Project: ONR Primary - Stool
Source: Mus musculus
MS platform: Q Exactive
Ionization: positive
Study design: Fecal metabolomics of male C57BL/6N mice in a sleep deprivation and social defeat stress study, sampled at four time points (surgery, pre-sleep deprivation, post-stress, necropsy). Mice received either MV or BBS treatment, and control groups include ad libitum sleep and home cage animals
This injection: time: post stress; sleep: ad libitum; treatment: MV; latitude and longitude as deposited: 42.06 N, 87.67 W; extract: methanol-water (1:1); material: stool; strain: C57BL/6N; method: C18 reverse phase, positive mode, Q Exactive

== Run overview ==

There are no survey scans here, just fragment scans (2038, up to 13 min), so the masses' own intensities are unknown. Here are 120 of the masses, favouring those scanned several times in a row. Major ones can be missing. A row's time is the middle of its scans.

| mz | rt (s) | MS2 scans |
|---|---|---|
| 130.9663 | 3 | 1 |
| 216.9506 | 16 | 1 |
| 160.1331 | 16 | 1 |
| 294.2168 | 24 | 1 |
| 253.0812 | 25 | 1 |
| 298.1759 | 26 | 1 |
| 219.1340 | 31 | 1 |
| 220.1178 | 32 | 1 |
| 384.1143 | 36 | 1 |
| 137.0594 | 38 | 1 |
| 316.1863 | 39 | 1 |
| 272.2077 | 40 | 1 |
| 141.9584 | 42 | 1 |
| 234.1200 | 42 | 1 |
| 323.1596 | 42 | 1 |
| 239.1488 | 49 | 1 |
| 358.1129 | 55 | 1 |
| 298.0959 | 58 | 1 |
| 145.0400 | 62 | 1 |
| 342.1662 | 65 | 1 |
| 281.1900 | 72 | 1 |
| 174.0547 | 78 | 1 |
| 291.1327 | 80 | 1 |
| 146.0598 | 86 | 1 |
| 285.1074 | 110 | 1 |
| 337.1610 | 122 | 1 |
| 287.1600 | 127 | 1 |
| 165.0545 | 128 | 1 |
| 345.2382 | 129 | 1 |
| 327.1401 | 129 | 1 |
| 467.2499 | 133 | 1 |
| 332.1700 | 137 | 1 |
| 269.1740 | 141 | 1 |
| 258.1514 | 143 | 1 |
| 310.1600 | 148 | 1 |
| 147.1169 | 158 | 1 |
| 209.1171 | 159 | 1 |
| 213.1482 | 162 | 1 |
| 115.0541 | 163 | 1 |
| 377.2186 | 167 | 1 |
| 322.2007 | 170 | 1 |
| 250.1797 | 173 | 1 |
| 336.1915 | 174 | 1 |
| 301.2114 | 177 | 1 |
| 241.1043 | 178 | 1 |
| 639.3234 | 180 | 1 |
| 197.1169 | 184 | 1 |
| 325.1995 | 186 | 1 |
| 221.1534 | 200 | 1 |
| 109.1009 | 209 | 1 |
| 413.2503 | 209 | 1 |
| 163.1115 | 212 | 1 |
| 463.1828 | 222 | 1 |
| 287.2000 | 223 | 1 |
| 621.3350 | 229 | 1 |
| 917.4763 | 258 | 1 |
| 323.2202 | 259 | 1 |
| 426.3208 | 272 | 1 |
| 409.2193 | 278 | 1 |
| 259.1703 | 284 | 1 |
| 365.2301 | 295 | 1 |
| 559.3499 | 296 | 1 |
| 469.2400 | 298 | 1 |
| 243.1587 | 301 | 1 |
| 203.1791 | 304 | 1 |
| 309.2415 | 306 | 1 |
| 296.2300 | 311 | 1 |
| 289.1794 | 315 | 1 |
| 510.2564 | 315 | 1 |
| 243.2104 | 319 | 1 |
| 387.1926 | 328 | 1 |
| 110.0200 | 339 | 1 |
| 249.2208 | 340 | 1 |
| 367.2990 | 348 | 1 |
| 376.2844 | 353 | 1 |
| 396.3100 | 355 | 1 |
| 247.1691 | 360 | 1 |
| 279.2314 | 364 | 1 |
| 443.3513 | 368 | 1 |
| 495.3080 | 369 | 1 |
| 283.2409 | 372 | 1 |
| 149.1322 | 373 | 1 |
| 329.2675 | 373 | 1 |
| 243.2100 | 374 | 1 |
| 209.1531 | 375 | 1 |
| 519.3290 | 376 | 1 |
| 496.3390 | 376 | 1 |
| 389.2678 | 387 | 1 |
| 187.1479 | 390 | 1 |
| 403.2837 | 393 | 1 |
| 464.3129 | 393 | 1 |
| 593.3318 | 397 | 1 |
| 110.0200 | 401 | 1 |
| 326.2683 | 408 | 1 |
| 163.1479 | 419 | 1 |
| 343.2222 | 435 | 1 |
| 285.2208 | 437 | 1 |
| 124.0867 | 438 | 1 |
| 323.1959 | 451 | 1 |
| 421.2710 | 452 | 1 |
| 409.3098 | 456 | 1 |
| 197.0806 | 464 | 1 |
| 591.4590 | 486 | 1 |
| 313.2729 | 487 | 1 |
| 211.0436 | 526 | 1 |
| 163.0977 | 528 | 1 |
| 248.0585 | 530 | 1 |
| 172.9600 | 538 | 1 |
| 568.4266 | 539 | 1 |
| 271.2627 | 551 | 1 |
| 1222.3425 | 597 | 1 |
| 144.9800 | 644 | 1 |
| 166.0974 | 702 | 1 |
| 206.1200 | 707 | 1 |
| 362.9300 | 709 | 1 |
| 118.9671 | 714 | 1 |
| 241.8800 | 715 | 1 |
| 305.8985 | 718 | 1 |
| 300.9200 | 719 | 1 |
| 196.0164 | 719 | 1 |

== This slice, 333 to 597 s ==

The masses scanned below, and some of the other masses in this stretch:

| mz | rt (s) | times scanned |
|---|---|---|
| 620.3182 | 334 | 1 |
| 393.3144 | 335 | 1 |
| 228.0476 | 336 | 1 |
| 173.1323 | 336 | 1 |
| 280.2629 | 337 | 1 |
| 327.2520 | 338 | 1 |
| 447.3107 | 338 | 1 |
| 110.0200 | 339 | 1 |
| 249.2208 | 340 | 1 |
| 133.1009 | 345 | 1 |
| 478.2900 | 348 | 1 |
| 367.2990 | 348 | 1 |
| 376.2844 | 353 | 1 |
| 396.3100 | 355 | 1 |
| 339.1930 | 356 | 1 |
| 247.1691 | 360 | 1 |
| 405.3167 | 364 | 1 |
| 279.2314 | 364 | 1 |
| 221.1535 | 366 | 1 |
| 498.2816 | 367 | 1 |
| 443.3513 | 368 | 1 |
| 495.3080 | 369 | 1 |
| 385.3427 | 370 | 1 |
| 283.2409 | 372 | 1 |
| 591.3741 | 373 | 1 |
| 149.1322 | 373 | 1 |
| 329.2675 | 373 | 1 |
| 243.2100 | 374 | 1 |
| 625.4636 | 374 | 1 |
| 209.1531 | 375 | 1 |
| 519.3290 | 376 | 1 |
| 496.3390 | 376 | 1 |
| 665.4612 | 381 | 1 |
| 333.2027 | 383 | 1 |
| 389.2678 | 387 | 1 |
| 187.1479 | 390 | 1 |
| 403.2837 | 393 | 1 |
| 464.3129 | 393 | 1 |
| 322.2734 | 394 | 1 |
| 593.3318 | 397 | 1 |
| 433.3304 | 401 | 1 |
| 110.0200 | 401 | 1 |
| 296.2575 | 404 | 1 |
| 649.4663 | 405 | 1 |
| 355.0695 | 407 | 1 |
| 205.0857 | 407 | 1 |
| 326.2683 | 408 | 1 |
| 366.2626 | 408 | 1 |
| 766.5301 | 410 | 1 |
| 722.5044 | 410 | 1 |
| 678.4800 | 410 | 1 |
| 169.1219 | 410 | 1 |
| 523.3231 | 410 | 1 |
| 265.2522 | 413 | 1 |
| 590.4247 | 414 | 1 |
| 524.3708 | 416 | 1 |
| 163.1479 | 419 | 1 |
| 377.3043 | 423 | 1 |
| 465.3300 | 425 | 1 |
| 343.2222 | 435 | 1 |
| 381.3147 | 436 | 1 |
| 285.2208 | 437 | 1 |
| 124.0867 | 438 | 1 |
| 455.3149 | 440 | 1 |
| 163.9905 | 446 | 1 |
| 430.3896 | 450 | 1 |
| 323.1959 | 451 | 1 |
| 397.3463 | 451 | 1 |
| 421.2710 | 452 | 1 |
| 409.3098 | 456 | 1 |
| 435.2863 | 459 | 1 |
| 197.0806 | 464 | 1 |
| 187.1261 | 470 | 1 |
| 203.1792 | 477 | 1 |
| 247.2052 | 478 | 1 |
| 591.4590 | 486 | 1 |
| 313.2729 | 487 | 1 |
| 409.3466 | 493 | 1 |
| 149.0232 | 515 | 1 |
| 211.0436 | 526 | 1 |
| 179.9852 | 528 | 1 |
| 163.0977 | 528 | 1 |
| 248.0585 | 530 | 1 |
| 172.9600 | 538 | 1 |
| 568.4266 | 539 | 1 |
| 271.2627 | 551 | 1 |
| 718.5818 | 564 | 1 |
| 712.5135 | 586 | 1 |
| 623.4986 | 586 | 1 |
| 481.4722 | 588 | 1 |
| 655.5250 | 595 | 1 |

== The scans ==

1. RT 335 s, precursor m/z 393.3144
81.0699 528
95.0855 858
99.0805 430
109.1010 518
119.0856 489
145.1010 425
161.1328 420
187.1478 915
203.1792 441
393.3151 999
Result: Ion formula C28H41O+; adduct and structure open. Estimated probability 0.98.
Peak formulas, by exact mass: 393.3151 precursor; 203.1792 C15H23+ loss of C13H18O; 187.1478 C14H19+; 161.1328 C12H17+; 145.1010 C11H13+; 119.0856 C9H11+; 109.1010 C8H13+; 99.0805 C6H11O+; 95.0855 C7H11+; 81.0699 C6H9+

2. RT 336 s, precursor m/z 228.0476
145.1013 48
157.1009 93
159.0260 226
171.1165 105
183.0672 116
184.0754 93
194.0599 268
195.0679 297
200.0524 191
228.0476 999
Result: Ion C13H10NOS+; neutral C13H9NOS, RDBE 10; structure open.
Peak formulas, by exact mass: 228.0476 precursor; 200.0524 C12H10NS+ loss of CO; 195.0679 C13H9NO+•; 194.0599 C13H8NO+ loss of H2S; 184.0754 C12H10NO+ loss of CS; 183.0672 C12H9NO+•; 159.0260 C10H7S+ loss of C3H3NO

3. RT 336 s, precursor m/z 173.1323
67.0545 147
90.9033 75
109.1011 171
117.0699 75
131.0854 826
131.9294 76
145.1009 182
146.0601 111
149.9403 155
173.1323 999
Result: Ion formula C13H17+; adduct and structure open. Estimated probability 1.00.
Peak formulas, by exact mass: 173.1323 precursor; 145.1009 C11H13+ loss of C2H4; 131.0854 C10H11+ loss of C3H6; 117.0699 C9H9+ loss of C4H8; 109.1011 C8H13+ loss of C5H4; 67.0545 C5H7+ loss of C8H10
Candidates, with the chance of each: 1,1,6-Trimethyl-1,2-dihydronaphthalene, Cc1ccc2c(c1)C=CCC2(C)C as [M+H]+, p=19%; 4,6,7-trimethyl-1,2,3,4-tetrahydronaphthalen-1-ol, Cc1cc2c(cc1C)C(O)CCC2C as [M+H-H2O]+, p=9%; 2,2,4,7-tetramethyl-1,3-dihydroinden-1-ol, Cc1ccc(C)c2c1CC(C)(C)C2O as [M+H-H2O]+, p=5%; not listed, p=67%

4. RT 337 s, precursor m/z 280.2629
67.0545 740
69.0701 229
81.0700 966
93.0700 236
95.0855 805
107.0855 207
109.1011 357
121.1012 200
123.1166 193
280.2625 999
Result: Ion formula C18H34NO+; adduct and structure open. Estimated probability 0.99.
Peak formulas, by exact mass: 280.2625 precursor; 123.1166 C9H15+ loss of C9H19NO; 121.1012 C9H13+ loss of C9H21NO; 109.1011 C8H13+ loss of C10H21NO; 107.0855 C8H11+ loss of C10H23NO; 95.0855 C7H11+ loss of C11H23NO; 93.0700 C7H9+ loss of C11H25NO; 81.0700 C6H9+ loss of C12H25NO; 69.0701 C5H9+; 67.0545 C5H7+

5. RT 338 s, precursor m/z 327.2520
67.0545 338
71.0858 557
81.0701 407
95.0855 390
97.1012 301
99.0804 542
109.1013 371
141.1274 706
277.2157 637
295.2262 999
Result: Likely formula C19H34O4 ([M+H]+, ion C19H35O4+). Estimated probability 0.97. Likely class: Fatty Acyls.
Peak formulas, by exact mass: 295.2262 C18H31O3+ loss of CH4O; 277.2157 C18H29O2+; 141.1274 C9H17O+ loss of C10H18O3; 109.1013 C8H13+; 99.0804 C6H11O+; 97.1012 C7H13+; 95.0855 C7H11+; 81.0701 C6H9+; 71.0858 C5H11+; 67.0545 C5H7+
Candidates for C19H34O4 [M+H]+, with the chance of each: CCCCCC(=O)CCCC(=O)CCCCCCCC(=O)OC (in silico), p=12%; not listed, p=88%

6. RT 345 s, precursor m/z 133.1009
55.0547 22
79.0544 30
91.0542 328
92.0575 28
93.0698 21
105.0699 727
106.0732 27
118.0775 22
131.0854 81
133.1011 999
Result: Ion formula C10H13+; adduct and structure open. Estimated probability 1.00.
Peak formulas, by exact mass: 133.1011 precursor; 105.0699 C8H9+ loss of C2H4; 91.0542 C7H7+ loss of C3H6; 79.0544 C6H7+ loss of C4H6

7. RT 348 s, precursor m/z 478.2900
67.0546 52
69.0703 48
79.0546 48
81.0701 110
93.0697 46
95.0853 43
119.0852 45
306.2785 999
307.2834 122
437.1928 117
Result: [M+H]+ of C23H44NO7P; a weak lead is GP-NAE 18:2, CCCCCC=CCC=CCCCCCCCC(=O)NCCOP(=O)(O)OCC(O)CO or something close to it. Estimated probability 0.64. Likely class: Glycerophospholipids.
Peak formulas, by exact mass: 306.2785 C20H36NO+ loss of C3H9O6P; 119.0852 C9H11+; 95.0853 C7H11+; 93.0697 C7H9+; 81.0701 C6H9+; 79.0546 C6H7+; 69.0703 C5H9+; 67.0546 C5H7+

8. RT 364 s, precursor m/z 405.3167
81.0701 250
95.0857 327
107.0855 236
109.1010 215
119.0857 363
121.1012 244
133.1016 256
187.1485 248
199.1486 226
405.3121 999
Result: Low-mass fragments fit 133.1016 C10H13+, 121.1012 C9H13+, 119.0857 C9H11+, 109.1010 C8H13+, 107.0855 C8H11+, 95.0857 C7H11+, 81.0701 C6H9+.

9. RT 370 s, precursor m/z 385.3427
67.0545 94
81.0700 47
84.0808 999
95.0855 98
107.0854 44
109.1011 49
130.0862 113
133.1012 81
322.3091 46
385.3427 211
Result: Likely formula C22H44N2O3 ([M+H]+, ion C22H45N2O3+). Estimated probability 0.98. Likely class: Carboxylic acids and derivatives.
Peak formulas, by exact mass: 385.3427 precursor; 322.3091 C21H40NO+ loss of CH5NO2; 133.1012 C10H13+; 130.0862 C6H12NO2+; 109.1011 C8H13+; 107.0854 C8H11+; 95.0855 C7H11+; 84.0808 C5H10N+; 81.0700 C6H9+; 67.0545 C5H7+
Candidates for C22H44N2O3 [M+H]+, with the chance of each: 2-amino-6-(hexadecanoylamino)hexanoic acid, CCCCCCCCCCCCCCCC(=O)NCCCCC(N)C(=O)O, p=14%; not listed, p=86%

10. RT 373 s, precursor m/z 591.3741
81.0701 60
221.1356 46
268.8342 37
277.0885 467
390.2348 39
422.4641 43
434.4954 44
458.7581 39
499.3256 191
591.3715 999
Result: Low-mass fragments fit 81.0701 C6H9+.

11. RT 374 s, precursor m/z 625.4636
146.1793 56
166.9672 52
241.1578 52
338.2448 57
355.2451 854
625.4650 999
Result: Likely formula C34H66O8 ([M+Na]+, ion C34H66NaO8+). Estimated probability 0.84. Likely class: Fatty Acyls. This ion alone may not settle the call.
Peak formulas, by exact mass: 625.4650 precursor; 355.2451 C18H36NaO5+; 241.1578 C17H21O+

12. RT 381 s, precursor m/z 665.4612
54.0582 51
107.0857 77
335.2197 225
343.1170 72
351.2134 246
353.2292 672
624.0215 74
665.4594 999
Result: Likely formula C36H66O9 ([M+Na]+, ion C36H66NaO9+). Estimated probability 0.90. Likely class: Fatty Acyls.
Peak formulas, by exact mass: 665.4594 precursor; 353.2292 C18H34NaO5+; 351.2134 C18H32NaO5+; 335.2197 C18H32NaO4+; 107.0857 C8H11+

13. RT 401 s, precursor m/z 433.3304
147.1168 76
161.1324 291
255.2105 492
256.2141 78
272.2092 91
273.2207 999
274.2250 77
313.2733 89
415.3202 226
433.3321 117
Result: Ion formula C27H45O4+; adduct and structure open. Estimated probability 1.00.
Peak formulas, by exact mass: 433.3321 precursor; 415.3202 C27H43O3+ loss of H2O; 313.2733 C19H37O3+ loss of C8H8O; 273.2207 C19H29O+ loss of C8H16O3; 255.2105 C19H27+ loss of C8H18O4; 161.1324 C12H17+; 147.1168 C11H15+

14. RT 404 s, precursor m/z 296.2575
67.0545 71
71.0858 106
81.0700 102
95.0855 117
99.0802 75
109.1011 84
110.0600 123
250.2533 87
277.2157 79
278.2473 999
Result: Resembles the [M+H-H2O]+ spectrum of FA 18:1;O2 (m/z 297.2424); the precursor differs by +HN -O. (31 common, 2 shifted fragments) Ion formula C18H34NO2+. Treat the relationship as a lead only.
Peak formulas, by exact mass: 278.2473 C18H32NO+ loss of H2O; 109.1011 C8H13+ loss of C10H21NO2; 99.0802 C6H11O+ loss of C12H23NO; 95.0855 C7H11+; 81.0700 C6H9+; 71.0858 C5H11+; 67.0545 C5H7+

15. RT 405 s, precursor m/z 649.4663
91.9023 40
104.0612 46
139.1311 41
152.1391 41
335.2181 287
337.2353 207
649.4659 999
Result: Tentative composition C38H65O8+. This ion alone may not settle the call.

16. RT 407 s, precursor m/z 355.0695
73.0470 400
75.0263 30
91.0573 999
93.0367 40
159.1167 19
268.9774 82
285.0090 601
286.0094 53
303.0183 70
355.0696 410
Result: Reads as siloxane background ion. Estimated probability 0.95.

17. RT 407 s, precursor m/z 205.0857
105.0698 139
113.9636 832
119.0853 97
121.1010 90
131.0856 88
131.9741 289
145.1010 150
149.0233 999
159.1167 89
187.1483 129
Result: Likely Monobutyl phthalate, CCCCOC(=O)c1ccccc1C(=O)O (C12H14O4, [M+H-H2O]+). Estimated probability 0.72. Likely class: Benzene and substituted derivatives.
Peak formulas, by exact mass: 149.0233 C8H5O3+ loss of C4H8; 131.0856 C10H11+ loss of C2H2O3; 121.1010 C9H13+ loss of C3O3; 119.0853 C9H11+ loss of C3H2O3; 105.0698 C8H9+ loss of C4H4O3
Candidates for C12H14O4 [M+H-H2O]+, with the chance of each: Monobutyl phthalate, CCCCOC(=O)c1ccccc1C(=O)O, p=72%; not listed, p=28%

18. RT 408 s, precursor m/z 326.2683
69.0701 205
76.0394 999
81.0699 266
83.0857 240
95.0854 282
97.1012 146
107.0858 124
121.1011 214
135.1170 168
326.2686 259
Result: Probably FA 17:1 amide of glycine, C19H35NO3, as [M+H]+. Estimated probability 0.76.
Peak formulas, by exact mass: 326.2686 precursor; 135.1170 C10H15+ loss of C9H21NO3; 121.1011 C9H13+; 107.0858 C8H11+; 97.1012 C7H13+; 95.0854 C7H11+; 83.0857 C6H11+; 81.0699 C6H9+; 76.0394 C2H6NO2+; 69.0701 C5H9+

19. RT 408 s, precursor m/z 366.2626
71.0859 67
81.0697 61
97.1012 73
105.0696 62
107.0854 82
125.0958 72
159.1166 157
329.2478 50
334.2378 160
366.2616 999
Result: Tentative composition C19H37NNaO4+. This ion alone may not settle the call. Estimated probability 0.66.
Peak formulas, by exact mass: 366.2616 precursor; 159.1166 C12H15+; 125.0958 C8H13O+; 107.0854 C8H11+; 105.0696 C8H9+; 97.1012 C7H13+; 81.0697 C6H9+; 71.0859 C5H11+

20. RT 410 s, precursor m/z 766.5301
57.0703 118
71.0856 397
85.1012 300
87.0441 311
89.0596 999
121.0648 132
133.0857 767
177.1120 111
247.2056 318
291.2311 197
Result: [M+NH4]+ of C39H72O13; a weak lead is CCCCCCCCCc1ccc(OCCOCCOCCOCCOCCOCCOCCOCCOCCOCCOCCOCCO)cc1 or something close to it. Estimated probability 0.53. Likely class: Phenol ethers.
Peak formulas, by exact mass: 291.2311 C19H31O2+; 247.2056 C17H27O+; 177.1120 C8H17O4+; 133.0857 C6H13O3+; 121.0648 C8H9O+; 89.0596 C4H9O2+; 87.0441 C4H7O2+; 85.1012 C6H13+; 71.0856 C5H11+; 57.0703 C4H9+
Candidates for C39H72O13 [M+NH4]+, with the chance of each: CCCCCCCCCc1ccc(OCCOCCOCCOCCOCCOCCOCCOCCOCCOCCOCCOCCO)cc1, p=34%; CCCCCCC(C)(C)c1ccc(OCCOCCOCCOCCOCCOCCOCCOCCOCCOCCOCCOCCO)cc1, p=10%; CCC(C)CCC(CC)c1ccc(OCCOCCOCCOCCOCCOCCOCCOCCOCCOCCOCCOCCO)cc1, p=6%; CCCCC(CCCC)c1ccc(OCCOCCOCCOCCOCCOCCOCCOCCOCCOCCOCCOCCO)cc1, p=3%; not listed, p=47%

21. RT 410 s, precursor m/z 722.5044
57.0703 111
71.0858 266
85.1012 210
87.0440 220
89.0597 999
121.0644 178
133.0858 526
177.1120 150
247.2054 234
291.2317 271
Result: [M+NH4]+ of C37H68O12; a weak lead is CCCCCCCCCc1ccc(OCCOCCOCCOCCOCCOCCOCCOCCOCCOCCOCCO)cc1 or something close to it. Estimated probability 0.53. Likely class: Phenol ethers.
Peak formulas, by exact mass: 291.2317 C19H31O2+; 247.2054 C17H27O+; 177.1120 C8H17O4+; 133.0858 C6H13O3+; 121.0644 C8H9O+; 89.0597 C4H9O2+; 87.0440 C4H7O2+; 85.1012 C6H13+; 71.0858 C5H11+; 57.0703 C4H9+
Candidates for C37H68O12 [M+NH4]+, with the chance of each: CCCCCCCCCc1ccc(OCCOCCOCCOCCOCCOCCOCCOCCOCCOCCOCCO)cc1, p=37%; CCCCCCC(C)(C)c1ccc(OCCOCCOCCOCCOCCOCCOCCOCCOCCOCCOCCO)cc1, p=11%; CCC(C)CCC(CC)c1ccc(OCCOCCOCCOCCOCCOCCOCCOCCOCCOCCOCCO)cc1, p=6%; not listed, p=46%

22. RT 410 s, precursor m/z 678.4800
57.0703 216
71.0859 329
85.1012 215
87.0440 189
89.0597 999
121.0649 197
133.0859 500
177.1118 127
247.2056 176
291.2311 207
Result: Likely formula C35H64O11 ([M+NH4]+, ion C35H68NO11+). Estimated probability 0.99. Likely class: Phenol ethers.
Peak formulas, by exact mass: 291.2311 C19H31O2+; 247.2056 C17H27O+; 177.1118 C8H17O4+; 133.0859 C6H13O3+; 121.0649 C8H9O+; 89.0597 C4H9O2+; 87.0440 C4H7O2+; 85.1012 C6H13+; 71.0859 C5H11+; 57.0703 C4H9+
Candidates for C35H64O11 [M+NH4]+, with the chance of each: CCCCCCCCCc1ccc(OCCOCCOCCOCCOCCOCCOCCOCCOCCOCCO)cc1, p=29%; CCCCCCC(C)(C)c1ccc(OCCOCCOCCOCCOCCOCCOCCOCCOCCOCCO)cc1, p=14%; CC(C)C(C)CC(C)(C)c1ccc(OCCOCCOCCOCCOCCOCCOCCOCCOCCOCCO)cc1, p=6%; CC(C)CCCCCCc1ccc(OCCOCCOCCOCCOCCOCCOCCOCCOCCOCCO)cc1, p=3%; not listed, p=48%

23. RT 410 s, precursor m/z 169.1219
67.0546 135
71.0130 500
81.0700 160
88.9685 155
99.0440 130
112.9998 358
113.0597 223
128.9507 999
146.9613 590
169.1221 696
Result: Likely formula C10H16O2 ([M+H]+, ion C10H17O2+).

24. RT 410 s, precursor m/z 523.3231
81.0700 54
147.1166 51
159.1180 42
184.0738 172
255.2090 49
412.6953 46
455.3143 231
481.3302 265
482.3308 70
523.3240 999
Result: Low-mass fragments fit 147.1166 C11H15+, 81.0700 C6H9+.

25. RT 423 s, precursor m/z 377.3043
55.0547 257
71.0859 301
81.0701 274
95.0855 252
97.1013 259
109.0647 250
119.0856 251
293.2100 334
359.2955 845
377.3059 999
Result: Ion formula C24H41O3+; adduct and structure open. Estimated probability 0.96.
Peak formulas, by exact mass: 377.3059 precursor; 293.2100 C18H29O3+ loss of C6H12; 119.0856 C9H11+; 109.0647 C7H9O+; 97.1013 C7H13+; 95.0855 C7H11+; 81.0701 C6H9+; 71.0859 C5H11+; 55.0547 C4H7+

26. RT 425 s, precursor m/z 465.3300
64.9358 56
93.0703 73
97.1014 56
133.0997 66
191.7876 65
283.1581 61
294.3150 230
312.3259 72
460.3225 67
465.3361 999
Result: Low-mass fragments fit 97.1014 C7H13+, 93.0703 C7H9+.

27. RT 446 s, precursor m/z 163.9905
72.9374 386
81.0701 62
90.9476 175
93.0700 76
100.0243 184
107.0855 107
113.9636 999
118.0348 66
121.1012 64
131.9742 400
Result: Reads as inorganic or metal-containing ion. Estimated probability 0.80.

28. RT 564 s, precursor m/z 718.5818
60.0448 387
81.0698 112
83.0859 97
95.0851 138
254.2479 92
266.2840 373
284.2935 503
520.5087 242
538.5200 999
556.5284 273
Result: Tentatively the lipid HexCer 34:0;O3 (C40H79NO9, [M+H]+). Estimated probability 0.58.
Peak formulas, by exact mass: 556.5284 C34H70NO4+ loss of C6H10O5; 538.5200 C34H68NO3+ loss of C6H12O6; 520.5087 C34H66NO2+ loss of C6H14O7; 284.2935 C18H38NO+; 266.2840 C18H36N+; 254.2479 C16H32NO+; 95.0851 C7H11+; 83.0859 C6H11+; 81.0698 C6H9+; 60.0448 C2H6NO+

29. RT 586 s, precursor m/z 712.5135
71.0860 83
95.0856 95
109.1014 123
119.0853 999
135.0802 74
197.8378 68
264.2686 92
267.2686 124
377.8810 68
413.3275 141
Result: Tentative formulas, best first: C43H70NO7+, score 0.64. Top candidate: [M+H]+ of C43H69NO7. Assuming C43H70NO7+: fragment formulas: 267.2686 C18H35O+, 264.2686 C18H34N+, 135.0802 C9H11O+, 119.0853 C9H11+, 109.1014 C8H13+, 95.0856 C7H11+, 71.0860 C5H11+.

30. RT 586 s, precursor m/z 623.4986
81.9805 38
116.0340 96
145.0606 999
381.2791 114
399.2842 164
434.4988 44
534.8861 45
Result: Low-mass fragments fit 145.0606 C5H9N2O3+, 116.0340 C4H6NO3+. Tentative formulas, best first: C36H67N2O6+, score 0.43.

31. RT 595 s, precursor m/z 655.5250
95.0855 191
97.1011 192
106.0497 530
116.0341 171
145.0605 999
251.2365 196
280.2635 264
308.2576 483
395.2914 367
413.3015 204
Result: Likely formula C37H70N2O7 ([M+H]+, ion C37H71N2O7+). Estimated probability 0.99.
Peak formulas, by exact mass: 413.3015 C22H41N2O5+; 395.2914 C22H39N2O4+; 308.2576 C19H34NO2+; 280.2635 C18H34NO+; 251.2365 C17H31O+; 145.0605 C5H9N2O3+; 116.0341 C4H6NO3+; 106.0497 C3H8NO3+; 97.1011 C7H13+; 95.0855 C7H11+

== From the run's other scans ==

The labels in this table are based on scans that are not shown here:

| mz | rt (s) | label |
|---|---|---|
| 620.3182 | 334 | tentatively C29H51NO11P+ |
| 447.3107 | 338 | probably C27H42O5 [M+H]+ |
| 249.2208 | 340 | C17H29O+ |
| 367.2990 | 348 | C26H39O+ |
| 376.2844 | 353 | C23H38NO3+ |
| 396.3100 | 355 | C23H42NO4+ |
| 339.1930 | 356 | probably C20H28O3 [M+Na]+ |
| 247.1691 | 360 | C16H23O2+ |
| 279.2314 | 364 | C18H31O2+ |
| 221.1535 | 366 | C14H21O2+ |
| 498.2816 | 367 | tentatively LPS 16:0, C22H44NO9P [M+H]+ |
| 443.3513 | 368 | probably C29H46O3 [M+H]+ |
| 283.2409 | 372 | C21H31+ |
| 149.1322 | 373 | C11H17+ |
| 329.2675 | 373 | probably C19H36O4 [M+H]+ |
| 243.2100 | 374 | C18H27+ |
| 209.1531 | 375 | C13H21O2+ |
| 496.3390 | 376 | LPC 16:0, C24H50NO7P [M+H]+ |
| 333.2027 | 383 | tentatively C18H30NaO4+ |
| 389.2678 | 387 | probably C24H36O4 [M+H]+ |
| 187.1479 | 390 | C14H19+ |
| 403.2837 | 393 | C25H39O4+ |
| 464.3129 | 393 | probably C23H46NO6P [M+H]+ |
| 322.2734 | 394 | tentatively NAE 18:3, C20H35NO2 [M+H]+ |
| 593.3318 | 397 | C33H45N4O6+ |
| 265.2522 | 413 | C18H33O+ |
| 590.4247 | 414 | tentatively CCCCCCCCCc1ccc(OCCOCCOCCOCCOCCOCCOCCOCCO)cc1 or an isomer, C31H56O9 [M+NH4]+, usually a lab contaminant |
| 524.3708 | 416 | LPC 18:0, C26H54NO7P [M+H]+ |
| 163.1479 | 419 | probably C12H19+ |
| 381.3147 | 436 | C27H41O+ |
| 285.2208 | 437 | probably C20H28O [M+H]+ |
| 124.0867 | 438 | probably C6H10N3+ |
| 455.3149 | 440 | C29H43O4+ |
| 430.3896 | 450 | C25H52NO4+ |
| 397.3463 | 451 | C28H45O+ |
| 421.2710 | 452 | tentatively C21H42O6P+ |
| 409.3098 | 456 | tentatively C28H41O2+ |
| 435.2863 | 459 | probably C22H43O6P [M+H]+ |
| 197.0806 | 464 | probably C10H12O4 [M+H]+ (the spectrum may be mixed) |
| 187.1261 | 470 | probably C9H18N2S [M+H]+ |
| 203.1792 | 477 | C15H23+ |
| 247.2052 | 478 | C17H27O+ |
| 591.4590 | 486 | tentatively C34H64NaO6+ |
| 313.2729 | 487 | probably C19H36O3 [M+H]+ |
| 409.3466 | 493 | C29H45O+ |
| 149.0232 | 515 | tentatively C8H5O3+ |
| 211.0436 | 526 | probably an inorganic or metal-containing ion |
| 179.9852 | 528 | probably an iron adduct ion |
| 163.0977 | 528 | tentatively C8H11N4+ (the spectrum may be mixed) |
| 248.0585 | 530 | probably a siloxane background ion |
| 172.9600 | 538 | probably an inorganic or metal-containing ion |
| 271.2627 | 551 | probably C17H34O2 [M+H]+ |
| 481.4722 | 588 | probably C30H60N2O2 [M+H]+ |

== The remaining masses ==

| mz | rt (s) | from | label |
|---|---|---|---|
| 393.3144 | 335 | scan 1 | C28H41O+ |
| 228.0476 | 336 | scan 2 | C13H10NOS+ |
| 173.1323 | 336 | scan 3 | C13H17+ |
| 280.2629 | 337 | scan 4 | C18H34NO+ |
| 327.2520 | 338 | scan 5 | probably C19H34O4 [M+H]+ |
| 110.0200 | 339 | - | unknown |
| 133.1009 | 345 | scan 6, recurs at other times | C10H13+ (perhaps background, or a peak's tail) |
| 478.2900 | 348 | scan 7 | tentatively GP-NAE 18:2 or an isomer, C23H44NO7P [M+H]+ |
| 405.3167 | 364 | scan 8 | unknown |
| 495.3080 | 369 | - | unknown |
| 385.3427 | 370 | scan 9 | probably C22H44N2O3 [M+H]+ |
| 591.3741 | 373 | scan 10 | unknown |
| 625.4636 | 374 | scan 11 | probably C34H66O8 [M+Na]+ |
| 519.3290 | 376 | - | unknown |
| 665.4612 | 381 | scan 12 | probably C36H66O9 [M+Na]+ |
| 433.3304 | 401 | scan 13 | C27H45O4+ |
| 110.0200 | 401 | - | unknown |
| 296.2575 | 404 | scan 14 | C18H34NO2+ |
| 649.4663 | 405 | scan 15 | tentatively C38H65O8+ |
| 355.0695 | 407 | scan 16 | probably a siloxane background ion |
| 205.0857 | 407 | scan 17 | likely Monobutyl phthalate, C12H14O4 [M+H-H2O]+, usually a lab contaminant |
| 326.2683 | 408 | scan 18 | likely FA 17:1 amide of glycine, C19H35NO3 [M+H]+ |
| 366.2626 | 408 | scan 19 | tentatively C19H37NNaO4+ |
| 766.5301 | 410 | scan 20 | tentatively CCCCCCCCCc1ccc(OCCOCCOCCOCCOCCOCCOCCOCCOCCOCCOCCOCCO)cc1 or an isomer, C39H72O13 [M+NH4]+, usually a lab contaminant |
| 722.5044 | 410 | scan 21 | tentatively CCCCCCCCCc1ccc(OCCOCCOCCOCCOCCOCCOCCOCCOCCOCCOCCO)cc1 or an isomer, C37H68O12 [M+NH4]+, usually a lab contaminant |
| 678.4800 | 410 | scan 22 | probably C35H64O11 [M+NH4]+ |
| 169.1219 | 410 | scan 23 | probably C10H16O2 [M+H]+ |
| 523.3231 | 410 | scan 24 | unknown |
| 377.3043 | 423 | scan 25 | C24H41O3+ |
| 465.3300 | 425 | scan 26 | unknown |
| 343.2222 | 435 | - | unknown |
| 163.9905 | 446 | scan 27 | probably an inorganic or metal-containing ion |
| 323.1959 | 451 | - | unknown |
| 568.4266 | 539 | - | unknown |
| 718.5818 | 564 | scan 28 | tentatively HexCer 34:0;O3, C40H79NO9 [M+H]+ |
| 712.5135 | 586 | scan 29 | unknown |
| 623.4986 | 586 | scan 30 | unknown |
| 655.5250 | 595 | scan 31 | probably C37H70N2O7 [M+H]+ |